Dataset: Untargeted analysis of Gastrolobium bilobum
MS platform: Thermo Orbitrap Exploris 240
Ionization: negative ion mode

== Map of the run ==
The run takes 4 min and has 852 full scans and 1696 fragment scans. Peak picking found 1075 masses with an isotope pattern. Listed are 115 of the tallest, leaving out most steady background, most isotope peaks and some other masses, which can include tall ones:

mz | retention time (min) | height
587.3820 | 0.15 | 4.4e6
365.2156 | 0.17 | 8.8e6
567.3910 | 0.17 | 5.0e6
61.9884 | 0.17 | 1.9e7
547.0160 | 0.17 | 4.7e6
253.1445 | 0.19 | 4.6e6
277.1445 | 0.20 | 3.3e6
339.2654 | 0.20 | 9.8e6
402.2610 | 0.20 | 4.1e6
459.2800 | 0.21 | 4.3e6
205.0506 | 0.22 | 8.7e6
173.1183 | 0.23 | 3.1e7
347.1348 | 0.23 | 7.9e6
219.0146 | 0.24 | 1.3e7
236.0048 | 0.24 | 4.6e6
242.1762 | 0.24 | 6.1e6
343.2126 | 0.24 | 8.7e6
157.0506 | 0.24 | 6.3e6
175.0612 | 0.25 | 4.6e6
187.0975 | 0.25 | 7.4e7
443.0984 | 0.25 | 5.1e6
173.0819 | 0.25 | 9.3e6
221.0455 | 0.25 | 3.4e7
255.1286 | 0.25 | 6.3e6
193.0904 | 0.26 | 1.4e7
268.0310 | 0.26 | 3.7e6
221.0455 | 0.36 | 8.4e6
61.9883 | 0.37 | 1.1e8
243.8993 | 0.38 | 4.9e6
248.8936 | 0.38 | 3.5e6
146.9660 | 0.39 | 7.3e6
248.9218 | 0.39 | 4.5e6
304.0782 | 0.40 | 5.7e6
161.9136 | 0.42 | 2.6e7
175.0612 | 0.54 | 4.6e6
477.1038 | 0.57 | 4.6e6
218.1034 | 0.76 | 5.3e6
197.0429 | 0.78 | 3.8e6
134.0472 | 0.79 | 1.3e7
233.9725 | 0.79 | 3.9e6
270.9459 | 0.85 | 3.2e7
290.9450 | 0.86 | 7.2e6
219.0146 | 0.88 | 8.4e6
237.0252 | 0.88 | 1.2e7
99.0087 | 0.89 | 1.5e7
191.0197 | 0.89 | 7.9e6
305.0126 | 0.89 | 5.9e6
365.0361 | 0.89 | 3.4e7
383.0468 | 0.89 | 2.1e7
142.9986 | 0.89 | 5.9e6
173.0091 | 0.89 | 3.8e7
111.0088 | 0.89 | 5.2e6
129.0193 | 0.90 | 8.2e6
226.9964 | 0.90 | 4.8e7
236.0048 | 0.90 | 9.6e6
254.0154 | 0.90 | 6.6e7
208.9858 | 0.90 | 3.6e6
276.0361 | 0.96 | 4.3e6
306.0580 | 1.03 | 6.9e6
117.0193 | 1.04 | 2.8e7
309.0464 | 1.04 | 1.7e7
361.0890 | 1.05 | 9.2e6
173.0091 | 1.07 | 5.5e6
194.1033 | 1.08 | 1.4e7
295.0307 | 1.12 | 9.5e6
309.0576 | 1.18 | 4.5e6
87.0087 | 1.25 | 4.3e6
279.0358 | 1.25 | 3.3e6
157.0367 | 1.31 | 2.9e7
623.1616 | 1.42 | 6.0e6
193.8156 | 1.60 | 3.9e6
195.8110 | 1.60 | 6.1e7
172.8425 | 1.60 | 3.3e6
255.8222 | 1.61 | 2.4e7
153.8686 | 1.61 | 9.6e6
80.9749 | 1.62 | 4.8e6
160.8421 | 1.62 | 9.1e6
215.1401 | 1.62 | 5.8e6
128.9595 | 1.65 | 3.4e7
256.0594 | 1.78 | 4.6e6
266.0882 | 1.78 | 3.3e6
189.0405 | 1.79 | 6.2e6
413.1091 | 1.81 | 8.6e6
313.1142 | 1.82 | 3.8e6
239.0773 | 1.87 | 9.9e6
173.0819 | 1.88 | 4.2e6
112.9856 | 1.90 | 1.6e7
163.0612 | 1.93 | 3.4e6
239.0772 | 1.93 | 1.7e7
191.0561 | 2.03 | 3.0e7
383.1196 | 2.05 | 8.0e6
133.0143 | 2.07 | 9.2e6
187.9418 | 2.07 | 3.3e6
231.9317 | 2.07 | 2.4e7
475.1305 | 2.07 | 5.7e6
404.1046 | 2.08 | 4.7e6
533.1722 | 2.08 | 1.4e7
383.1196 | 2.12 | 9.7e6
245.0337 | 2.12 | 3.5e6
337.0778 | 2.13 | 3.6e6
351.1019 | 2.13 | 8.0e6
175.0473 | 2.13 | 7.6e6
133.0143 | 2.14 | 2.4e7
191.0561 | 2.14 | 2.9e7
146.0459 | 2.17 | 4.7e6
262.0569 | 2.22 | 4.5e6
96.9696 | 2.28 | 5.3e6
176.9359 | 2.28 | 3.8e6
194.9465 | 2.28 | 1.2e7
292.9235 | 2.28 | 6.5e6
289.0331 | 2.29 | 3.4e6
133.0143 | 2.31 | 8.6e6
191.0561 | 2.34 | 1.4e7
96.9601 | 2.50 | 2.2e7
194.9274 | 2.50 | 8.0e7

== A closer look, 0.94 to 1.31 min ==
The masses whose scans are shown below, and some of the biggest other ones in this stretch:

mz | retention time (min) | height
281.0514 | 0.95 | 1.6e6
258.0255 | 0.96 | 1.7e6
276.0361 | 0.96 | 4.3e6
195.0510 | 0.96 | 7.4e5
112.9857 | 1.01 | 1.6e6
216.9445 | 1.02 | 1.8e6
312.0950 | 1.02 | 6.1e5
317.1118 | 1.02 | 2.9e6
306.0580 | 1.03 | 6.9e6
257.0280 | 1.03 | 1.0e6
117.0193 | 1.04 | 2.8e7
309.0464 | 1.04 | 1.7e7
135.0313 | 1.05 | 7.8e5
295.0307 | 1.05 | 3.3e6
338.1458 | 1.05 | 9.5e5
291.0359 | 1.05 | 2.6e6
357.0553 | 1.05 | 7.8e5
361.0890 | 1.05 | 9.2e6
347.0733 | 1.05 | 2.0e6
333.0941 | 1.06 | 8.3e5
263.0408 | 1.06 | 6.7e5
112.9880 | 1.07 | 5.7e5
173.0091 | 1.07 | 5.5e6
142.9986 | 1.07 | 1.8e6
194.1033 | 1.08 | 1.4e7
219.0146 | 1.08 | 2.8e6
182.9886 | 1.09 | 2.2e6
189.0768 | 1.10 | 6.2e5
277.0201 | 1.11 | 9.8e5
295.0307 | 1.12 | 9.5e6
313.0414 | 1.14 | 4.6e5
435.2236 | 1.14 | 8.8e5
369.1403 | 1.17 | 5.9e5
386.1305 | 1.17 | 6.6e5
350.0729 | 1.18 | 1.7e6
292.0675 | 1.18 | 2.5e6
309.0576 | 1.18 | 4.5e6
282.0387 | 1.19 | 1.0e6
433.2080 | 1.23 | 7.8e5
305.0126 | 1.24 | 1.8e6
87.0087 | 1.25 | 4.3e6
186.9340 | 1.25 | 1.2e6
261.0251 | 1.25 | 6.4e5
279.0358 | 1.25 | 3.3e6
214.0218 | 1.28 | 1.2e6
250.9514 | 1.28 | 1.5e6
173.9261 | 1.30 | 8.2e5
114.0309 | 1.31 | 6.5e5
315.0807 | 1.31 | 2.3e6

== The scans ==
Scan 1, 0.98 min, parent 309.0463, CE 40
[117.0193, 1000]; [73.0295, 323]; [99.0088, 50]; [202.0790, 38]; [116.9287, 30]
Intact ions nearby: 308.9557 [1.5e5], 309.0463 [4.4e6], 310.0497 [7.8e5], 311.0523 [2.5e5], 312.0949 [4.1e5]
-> Ion C10H13O11-, likely [M-H]- of C10H14O11; structure open.
Fragment ions:
117.0193: C4H5O4-
99.0088: C4H3O3-
73.0295: C3H5O2-

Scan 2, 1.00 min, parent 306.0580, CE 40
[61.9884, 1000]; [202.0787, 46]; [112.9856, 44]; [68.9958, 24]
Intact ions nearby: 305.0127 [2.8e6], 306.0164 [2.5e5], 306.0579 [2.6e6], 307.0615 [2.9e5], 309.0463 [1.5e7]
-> Ranked ion formulas (unconfirmed): C9H12N3O9-, score 0.62.

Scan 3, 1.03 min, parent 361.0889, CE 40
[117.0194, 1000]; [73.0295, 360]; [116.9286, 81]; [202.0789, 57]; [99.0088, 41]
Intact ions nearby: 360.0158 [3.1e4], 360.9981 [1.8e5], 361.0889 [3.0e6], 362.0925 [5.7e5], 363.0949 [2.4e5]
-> Small ions: 117.0194 C4H5O4-, 73.0295 C3H5O2-.

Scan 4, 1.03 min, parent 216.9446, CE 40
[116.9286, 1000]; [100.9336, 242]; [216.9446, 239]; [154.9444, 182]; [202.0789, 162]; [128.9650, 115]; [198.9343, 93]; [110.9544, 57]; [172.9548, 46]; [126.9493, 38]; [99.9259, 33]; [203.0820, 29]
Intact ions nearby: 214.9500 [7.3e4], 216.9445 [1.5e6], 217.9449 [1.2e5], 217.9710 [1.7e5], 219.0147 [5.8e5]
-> Reads as inorganic or metal-containing ion.

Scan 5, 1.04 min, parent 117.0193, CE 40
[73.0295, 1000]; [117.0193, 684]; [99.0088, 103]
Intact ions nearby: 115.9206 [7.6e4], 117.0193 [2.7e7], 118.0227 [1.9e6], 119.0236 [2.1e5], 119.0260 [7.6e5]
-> Comes out with scan 1, which has this ion among its fragments, so it may be a piece broken off in the ion source. Without that clue: Likely Succinic acid, O=C(O)CCC(=O)O (C4H6O4, [M-H]-).
Possible structures for C4H6O4 [M-H]- (probability):
0.72 Succinic acid, O=C(O)CCC(=O)O
0.28 none of these
Fragment ions:
117.0193: precursor
99.0088: C4H3O3- (H2O lost)
73.0295: C3H5O2- (CO2 lost)

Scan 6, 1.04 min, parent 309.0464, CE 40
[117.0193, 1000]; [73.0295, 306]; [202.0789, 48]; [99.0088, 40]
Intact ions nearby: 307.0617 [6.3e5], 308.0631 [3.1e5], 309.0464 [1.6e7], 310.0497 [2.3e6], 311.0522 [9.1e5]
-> Ion C10H13O11-, likely [M-H]- of C10H14O11; structure open.
Fragment ions:
117.0193: C4H5O4-
73.0295: C3H5O2-

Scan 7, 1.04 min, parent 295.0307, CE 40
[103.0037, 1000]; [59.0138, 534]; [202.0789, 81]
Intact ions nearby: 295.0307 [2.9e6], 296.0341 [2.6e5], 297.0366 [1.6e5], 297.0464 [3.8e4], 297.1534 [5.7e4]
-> Level 4: C9H12O11 | [M-H]-.
Fragment ions:
103.0037: C3H3O4-
59.0138: C2H3O2-

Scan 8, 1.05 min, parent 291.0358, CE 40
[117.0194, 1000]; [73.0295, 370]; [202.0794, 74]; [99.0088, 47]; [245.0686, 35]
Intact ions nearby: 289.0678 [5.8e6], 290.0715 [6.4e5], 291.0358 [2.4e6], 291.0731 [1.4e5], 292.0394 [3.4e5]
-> Best ion formula, uncertain: C10H11O10-. This ion alone may not settle the call.
Fragment ions:
117.0194: C4H5O4-
99.0088: C4H3O3-
73.0295: C3H5O2-

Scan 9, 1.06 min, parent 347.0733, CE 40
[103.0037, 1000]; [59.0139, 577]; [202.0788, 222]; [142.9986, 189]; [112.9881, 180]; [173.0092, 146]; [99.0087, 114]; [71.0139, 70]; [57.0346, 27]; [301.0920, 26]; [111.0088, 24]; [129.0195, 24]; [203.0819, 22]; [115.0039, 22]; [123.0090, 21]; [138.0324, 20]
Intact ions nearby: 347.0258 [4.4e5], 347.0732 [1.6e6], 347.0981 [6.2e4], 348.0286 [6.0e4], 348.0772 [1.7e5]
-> Best ion formula, uncertain: C12H15N2O10-.
Fragment ions:
173.0092: C6H5O6-
142.9986: C5H3O5-
112.9881: C4HO4-
103.0037: C3H3O4-
99.0087: C4H3O3-
71.0139: C3H3O2-
59.0139: C2H3O2-

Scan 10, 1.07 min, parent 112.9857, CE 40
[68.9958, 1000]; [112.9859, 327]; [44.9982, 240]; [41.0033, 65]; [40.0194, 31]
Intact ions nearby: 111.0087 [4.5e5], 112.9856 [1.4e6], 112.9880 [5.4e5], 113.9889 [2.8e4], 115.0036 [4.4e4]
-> Composition C2F3O2-; not identified further. Likely class: Carboxylic acids and derivatives. May be an in-source fragment.
Fragment ions:
112.9859: precursor
68.9958: CF3- (CO2 lost)

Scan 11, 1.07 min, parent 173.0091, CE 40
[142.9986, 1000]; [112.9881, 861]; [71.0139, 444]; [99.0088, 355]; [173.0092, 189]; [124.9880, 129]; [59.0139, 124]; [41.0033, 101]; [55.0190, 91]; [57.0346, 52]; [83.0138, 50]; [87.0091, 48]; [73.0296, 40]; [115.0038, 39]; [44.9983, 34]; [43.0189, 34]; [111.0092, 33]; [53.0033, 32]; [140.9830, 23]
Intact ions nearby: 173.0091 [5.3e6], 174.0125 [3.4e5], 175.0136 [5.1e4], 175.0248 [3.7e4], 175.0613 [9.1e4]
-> [M-H]-, C6H6O6, O=C1OC(C(O)CO)C(=O)C1=O, Dehydroascorbic acid [level 2]. Compound class: Organoheterocyclic compounds / Lactones.
Fragment ions:
173.0092: precursor
142.9986: C5H3O5- (CH2O lost)
115.0038: C4H3O4- (C2H2O2 lost)
112.9881: C4HO4- (*C1OC(=O)C(=O)C1=O)
111.0092: C5H3O3- (CH2O3 lost)
99.0088: C4H3O3- (C2H2O3 lost)
87.0091: C3H3O3- (C3H2O3 lost)
83.0138: C4H3O2- (C2H2O4 lost)
73.0296: C3H5O2- (C3O4 lost)
71.0139: C3H3O2-
59.0139: C2H3O2- acetate or sugar cross-ring ion
57.0346: C3H5O-
55.0190: C3H3O-
53.0033: C3HO-

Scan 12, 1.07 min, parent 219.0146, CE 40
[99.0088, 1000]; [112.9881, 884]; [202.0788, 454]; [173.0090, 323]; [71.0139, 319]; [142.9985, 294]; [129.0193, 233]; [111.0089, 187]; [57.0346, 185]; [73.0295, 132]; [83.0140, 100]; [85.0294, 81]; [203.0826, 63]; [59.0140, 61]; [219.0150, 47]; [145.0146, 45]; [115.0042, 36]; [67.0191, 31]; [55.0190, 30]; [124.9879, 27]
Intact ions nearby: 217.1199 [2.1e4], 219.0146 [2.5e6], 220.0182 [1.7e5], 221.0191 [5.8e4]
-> Comes out with scan 11, and the two masses fit one molecule, C6H6O6, as [M-H]- there and [M+HCOO]- here. So this ion is probably C7H7O8-.
Fragment ions:
219.0150: precursor
173.0090: C6H5O6- (CH2O2 lost)
145.0146: C5H5O5- (C2H2O3 lost)
142.9985: C5H3O5- (C2H4O3 lost)
129.0193: C5H5O4- (C2H2O4 lost)
112.9881: C4HO4-
111.0089: C5H3O3-
99.0088: C4H3O3-
85.0294: C4H5O2-
83.0140: C4H3O2-
73.0295: C3H5O2-
71.0139: C3H3O2-
59.0140: C2H3O2-
57.0346: C3H5O-

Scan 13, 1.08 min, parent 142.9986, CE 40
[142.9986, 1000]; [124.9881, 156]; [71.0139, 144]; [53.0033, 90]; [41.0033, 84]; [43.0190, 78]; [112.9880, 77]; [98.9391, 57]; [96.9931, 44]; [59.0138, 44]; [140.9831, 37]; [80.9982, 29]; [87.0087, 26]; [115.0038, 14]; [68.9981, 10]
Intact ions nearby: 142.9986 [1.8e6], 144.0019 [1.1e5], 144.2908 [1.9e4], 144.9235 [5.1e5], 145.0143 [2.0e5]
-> Elutes with scan 11, whose fragments include this mass, so it may be a piece broken off in the ion source. Without that clue: Composition C5H3O5-; not identified further.
Fragment ions:
142.9986: precursor
115.0038: C4H3O4- (CO lost)
112.9880: C4HO4- (CH2O lost)
96.9931: C4HO3- (CH2O2 lost)
87.0087: C3H3O3- (C2O2 lost)
80.9982: C4HO2- (CH2O3 lost)
71.0139: C3H3O2- (C2O3 lost)
68.9981: C3HO2- (C2H2O3 lost)
59.0138: C2H3O2- (C3O3 lost)
53.0033: C3HO- (C2H2O4 lost)
43.0190: C2H3O- (C3O4 lost)
41.0033: C2HO-

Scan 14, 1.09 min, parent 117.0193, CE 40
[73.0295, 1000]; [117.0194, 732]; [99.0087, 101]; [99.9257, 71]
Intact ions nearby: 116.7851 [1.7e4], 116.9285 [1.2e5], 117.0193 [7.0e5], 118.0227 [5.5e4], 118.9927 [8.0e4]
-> Comes out with scan 1, which has this ion among its fragments, so it may be a piece broken off in the ion source. Going by this scan only: Composition C4H5O4-; not identified further.
Fragment ions:
117.0194: precursor
99.0087: C4H3O3- (H2O lost)
73.0295: C3H5O2- (CO2 lost)

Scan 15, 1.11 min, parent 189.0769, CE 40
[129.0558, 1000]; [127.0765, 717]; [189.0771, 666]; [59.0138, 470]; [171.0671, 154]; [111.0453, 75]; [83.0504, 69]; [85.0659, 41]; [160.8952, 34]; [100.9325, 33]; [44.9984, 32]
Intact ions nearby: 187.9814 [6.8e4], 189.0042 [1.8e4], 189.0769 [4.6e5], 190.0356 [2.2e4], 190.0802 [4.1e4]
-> Composition C8H13O5-; not identified further.
Fragment ions:
189.0771: precursor
171.0671: C8H11O4- (H2O lost)
129.0558: C6H9O3- (C2H4O2 lost)
127.0765: C7H11O2- (CH2O3 lost)
111.0453: C6H7O2- (C2H6O3 lost)
85.0659: C5H9O-
83.0504: C5H7O-
59.0138: C2H3O2-

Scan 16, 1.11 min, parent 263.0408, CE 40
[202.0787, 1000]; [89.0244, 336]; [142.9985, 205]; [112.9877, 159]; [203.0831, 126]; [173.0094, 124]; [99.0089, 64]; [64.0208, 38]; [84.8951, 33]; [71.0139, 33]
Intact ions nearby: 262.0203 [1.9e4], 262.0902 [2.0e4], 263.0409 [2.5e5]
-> Best ion formula, uncertain: C9H11O9-. This ion alone may not settle the call. Some main peaks are unassigned, so the spectrum may be mixed.

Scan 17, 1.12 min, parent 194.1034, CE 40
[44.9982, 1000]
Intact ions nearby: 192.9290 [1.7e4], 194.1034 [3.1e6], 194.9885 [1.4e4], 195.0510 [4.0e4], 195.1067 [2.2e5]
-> Composition C7H16NO5-; not identified further. A better scan would help confirm this.
Possible structures for C7H17NO5 [M-H]- (probability):
0.12 meglumine, CNCC(O)C(O)C(O)C(O)CO
0.88 none of these
Fragment ions:
44.9982: CHO2-

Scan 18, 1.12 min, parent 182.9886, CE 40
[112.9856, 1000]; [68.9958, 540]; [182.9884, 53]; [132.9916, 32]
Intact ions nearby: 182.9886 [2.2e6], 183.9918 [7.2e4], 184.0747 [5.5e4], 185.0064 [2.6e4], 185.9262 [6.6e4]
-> Composition C3HF6O2-; not identified further.
Fragment ions:
182.9884: precursor
112.9856: C2F3O2- (CHF3 lost)
68.9958: CF3-

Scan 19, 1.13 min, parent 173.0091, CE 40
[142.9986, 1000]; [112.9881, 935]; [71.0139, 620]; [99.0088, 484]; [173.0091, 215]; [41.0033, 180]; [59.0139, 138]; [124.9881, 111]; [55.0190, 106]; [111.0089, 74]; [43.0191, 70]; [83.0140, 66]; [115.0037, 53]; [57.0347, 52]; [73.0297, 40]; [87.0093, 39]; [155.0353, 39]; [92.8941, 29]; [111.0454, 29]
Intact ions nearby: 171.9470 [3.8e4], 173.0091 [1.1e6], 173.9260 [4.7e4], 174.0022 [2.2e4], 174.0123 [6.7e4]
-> [M-H]- of Dehydroascorbic acid (C6H6O6); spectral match. O=C1OC(C(O)CO)C(=O)C1=O. Class: Lactones.
Fragment ions:
173.0091: precursor
142.9986: C5H3O5- (CH2O lost)
115.0037: C4H3O4- (C2H2O2 lost)
112.9881: C4HO4- (*C1OC(=O)C(=O)C1=O)
111.0089: C5H3O3- (CH2O3 lost)
99.0088: C4H3O3- (C2H2O3 lost)
87.0093: C3H3O3- (C3H2O3 lost)
83.0140: C4H3O2- (C2H2O4 lost)
73.0297: C3H5O2- (C3O4 lost)
71.0139: C3H3O2-
59.0139: C2H3O2- acetate or sugar cross-ring ion
57.0347: C3H5O-
55.0190: C3H3O-

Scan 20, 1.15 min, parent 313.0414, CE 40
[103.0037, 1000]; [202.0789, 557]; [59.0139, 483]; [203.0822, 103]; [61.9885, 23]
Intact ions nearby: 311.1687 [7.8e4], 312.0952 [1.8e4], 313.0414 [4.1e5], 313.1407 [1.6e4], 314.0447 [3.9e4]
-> Small ions: 103.0037 C3H3O4-, 59.0139 C2H3O2-.

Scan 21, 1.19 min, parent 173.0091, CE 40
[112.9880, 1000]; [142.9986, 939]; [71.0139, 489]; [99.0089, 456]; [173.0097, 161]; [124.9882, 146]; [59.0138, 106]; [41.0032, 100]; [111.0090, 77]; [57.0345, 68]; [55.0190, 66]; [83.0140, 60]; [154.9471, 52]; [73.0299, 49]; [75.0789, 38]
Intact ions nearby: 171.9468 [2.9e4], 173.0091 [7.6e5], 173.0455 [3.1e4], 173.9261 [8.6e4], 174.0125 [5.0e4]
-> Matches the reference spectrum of Dehydroascorbic acid. Formula C6H6O6, ion [M-H]-, structure O=C1OC(C(O)CO)C(=O)C1=O. Belongs to Organoheterocyclic compounds > Lactones.
Fragment ions:
173.0097: precursor
142.9986: C5H3O5- (CH2O lost)
112.9880: C4HO4- (*C1OC(=O)C(=O)C1=O)
111.0090: C5H3O3- (CH2O3 lost)
99.0089: C4H3O3- (C2H2O3 lost)
83.0140: C4H3O2- (C2H2O4 lost)
73.0299: C3H5O2- (C3O4 lost)
71.0139: C3H3O2-
59.0138: C2H3O2- acetate or sugar cross-ring ion
57.0345: C3H5O-
55.0190: C3H3O-

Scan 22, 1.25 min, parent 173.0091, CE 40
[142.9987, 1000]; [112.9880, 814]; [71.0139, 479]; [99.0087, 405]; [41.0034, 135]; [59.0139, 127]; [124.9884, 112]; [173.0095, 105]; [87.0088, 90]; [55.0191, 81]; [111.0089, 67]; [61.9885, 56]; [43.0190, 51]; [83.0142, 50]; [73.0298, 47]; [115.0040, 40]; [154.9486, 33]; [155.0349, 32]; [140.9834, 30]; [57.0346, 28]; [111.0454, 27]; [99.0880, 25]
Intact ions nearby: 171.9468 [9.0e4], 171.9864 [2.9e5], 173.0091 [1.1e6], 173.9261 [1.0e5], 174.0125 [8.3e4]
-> [M-H]- of Dehydroascorbic acid (C6H6O6); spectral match. O=C1OC(C(O)CO)C(=O)C1=O. Compound class: Organoheterocyclic compounds > Lactones.
Fragment ions:
173.0095: precursor
142.9987: C5H3O5- (CH2O lost)
115.0040: C4H3O4- (C2H2O2 lost)
112.9880: C4HO4- (*C1OC(=O)C(=O)C1=O)
111.0089: C5H3O3- (CH2O3 lost)
99.0087: C4H3O3- (C2H2O3 lost)
87.0088: C3H3O3- (C3H2O3 lost)
83.0142: C4H3O2- (C2H2O4 lost)
73.0298: C3H5O2- (C3O4 lost)
71.0139: C3H3O2-
59.0139: C2H3O2- acetate or sugar cross-ring ion
57.0346: C3H5O-
55.0191: C3H3O-

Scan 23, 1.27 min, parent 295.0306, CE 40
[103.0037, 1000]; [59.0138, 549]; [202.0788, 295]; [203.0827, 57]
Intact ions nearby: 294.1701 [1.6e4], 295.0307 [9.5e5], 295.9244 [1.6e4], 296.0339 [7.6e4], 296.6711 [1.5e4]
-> C9H11O11- fits the precursor's mass; [M-H]- of C9H12O11. Structure not assigned.
Fragment ions:
103.0037: C3H3O4-
59.0138: C2H3O2-

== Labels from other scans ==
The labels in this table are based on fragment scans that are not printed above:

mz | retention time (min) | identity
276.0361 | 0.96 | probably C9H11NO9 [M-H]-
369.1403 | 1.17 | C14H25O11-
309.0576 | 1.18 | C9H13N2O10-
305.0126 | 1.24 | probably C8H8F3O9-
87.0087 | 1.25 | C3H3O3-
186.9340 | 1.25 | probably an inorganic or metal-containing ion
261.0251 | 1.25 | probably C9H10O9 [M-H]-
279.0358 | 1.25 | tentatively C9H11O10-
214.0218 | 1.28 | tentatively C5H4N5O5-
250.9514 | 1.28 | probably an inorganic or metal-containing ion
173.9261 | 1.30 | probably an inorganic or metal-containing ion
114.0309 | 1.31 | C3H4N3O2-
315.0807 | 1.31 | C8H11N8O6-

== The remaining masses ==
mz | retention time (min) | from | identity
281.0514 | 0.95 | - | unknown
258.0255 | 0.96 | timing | probably [M-H-H2O]- of the molecule that gives 276.0361 (C9H11NO9)
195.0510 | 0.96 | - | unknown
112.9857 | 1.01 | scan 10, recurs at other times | C2F3O2- (perhaps background, or a peak's tail)
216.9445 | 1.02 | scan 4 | probably an inorganic or metal-containing ion
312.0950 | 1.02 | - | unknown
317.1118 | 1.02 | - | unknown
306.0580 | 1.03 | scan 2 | unknown
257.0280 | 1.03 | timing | probably [2M+Na-2H]- of the molecule that gives 117.0193 (likely Succinic acid)
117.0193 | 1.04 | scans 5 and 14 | likely Succinic acid, C4H6O4 [M-H]-
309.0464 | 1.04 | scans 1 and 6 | probably C10H14O11 [M-H]-
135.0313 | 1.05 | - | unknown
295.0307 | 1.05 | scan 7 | probably C9H12O11 [M-H]-
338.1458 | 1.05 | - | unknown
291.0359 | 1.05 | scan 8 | tentatively C10H11O10-
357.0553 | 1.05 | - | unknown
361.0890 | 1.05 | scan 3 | unknown
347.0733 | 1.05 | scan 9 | tentatively C12H15N2O10-
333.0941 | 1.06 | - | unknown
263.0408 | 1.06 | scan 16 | tentatively C9H11O9- (the spectrum may be mixed)
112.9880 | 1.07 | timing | probably an in-source fragment of the molecule that gives 173.0091 (putatively Dehydroascorbic acid)
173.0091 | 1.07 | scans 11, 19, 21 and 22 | putatively Dehydroascorbic acid, C6H6O6 [M-H]-
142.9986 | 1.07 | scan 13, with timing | C5H3O5-, probably an in-source fragment of the molecule that gives 173.0091 (putatively Dehydroascorbic acid)
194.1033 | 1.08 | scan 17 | probably C7H16NO5-
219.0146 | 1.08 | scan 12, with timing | probably [M+HCOO]- of the molecule that gives 173.0091 (putatively Dehydroascorbic acid)
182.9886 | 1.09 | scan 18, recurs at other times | C3HF6O2- (perhaps background, or a peak's tail)
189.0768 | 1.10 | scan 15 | C8H13O5-
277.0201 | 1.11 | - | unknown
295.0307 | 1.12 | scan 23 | probably C9H12O11 [M-H]-
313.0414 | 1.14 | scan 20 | unknown
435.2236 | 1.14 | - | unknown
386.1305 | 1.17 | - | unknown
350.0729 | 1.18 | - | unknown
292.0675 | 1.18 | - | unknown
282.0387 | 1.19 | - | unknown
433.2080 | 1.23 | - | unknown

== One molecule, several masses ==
- At 0.96 min, 2 masses probably come from one molecule, C9H11NO9: 276.0361 [M-H]- and 258.0255 [M-H-H2O]-.
- At 1.04 min, 2 masses probably come from one molecule, likely Succinic acid (C4H6O4): 117.0193 [M-H]- and 257.0280 [2M+Na-2H]-.
- At 1.07 min, 4 masses probably come from one molecule, putatively Dehydroascorbic acid (C6H6O6): 173.0091 [M-H]-, 219.0146 [M+HCOO]-, 112.9880 fragment and 142.9986 fragment.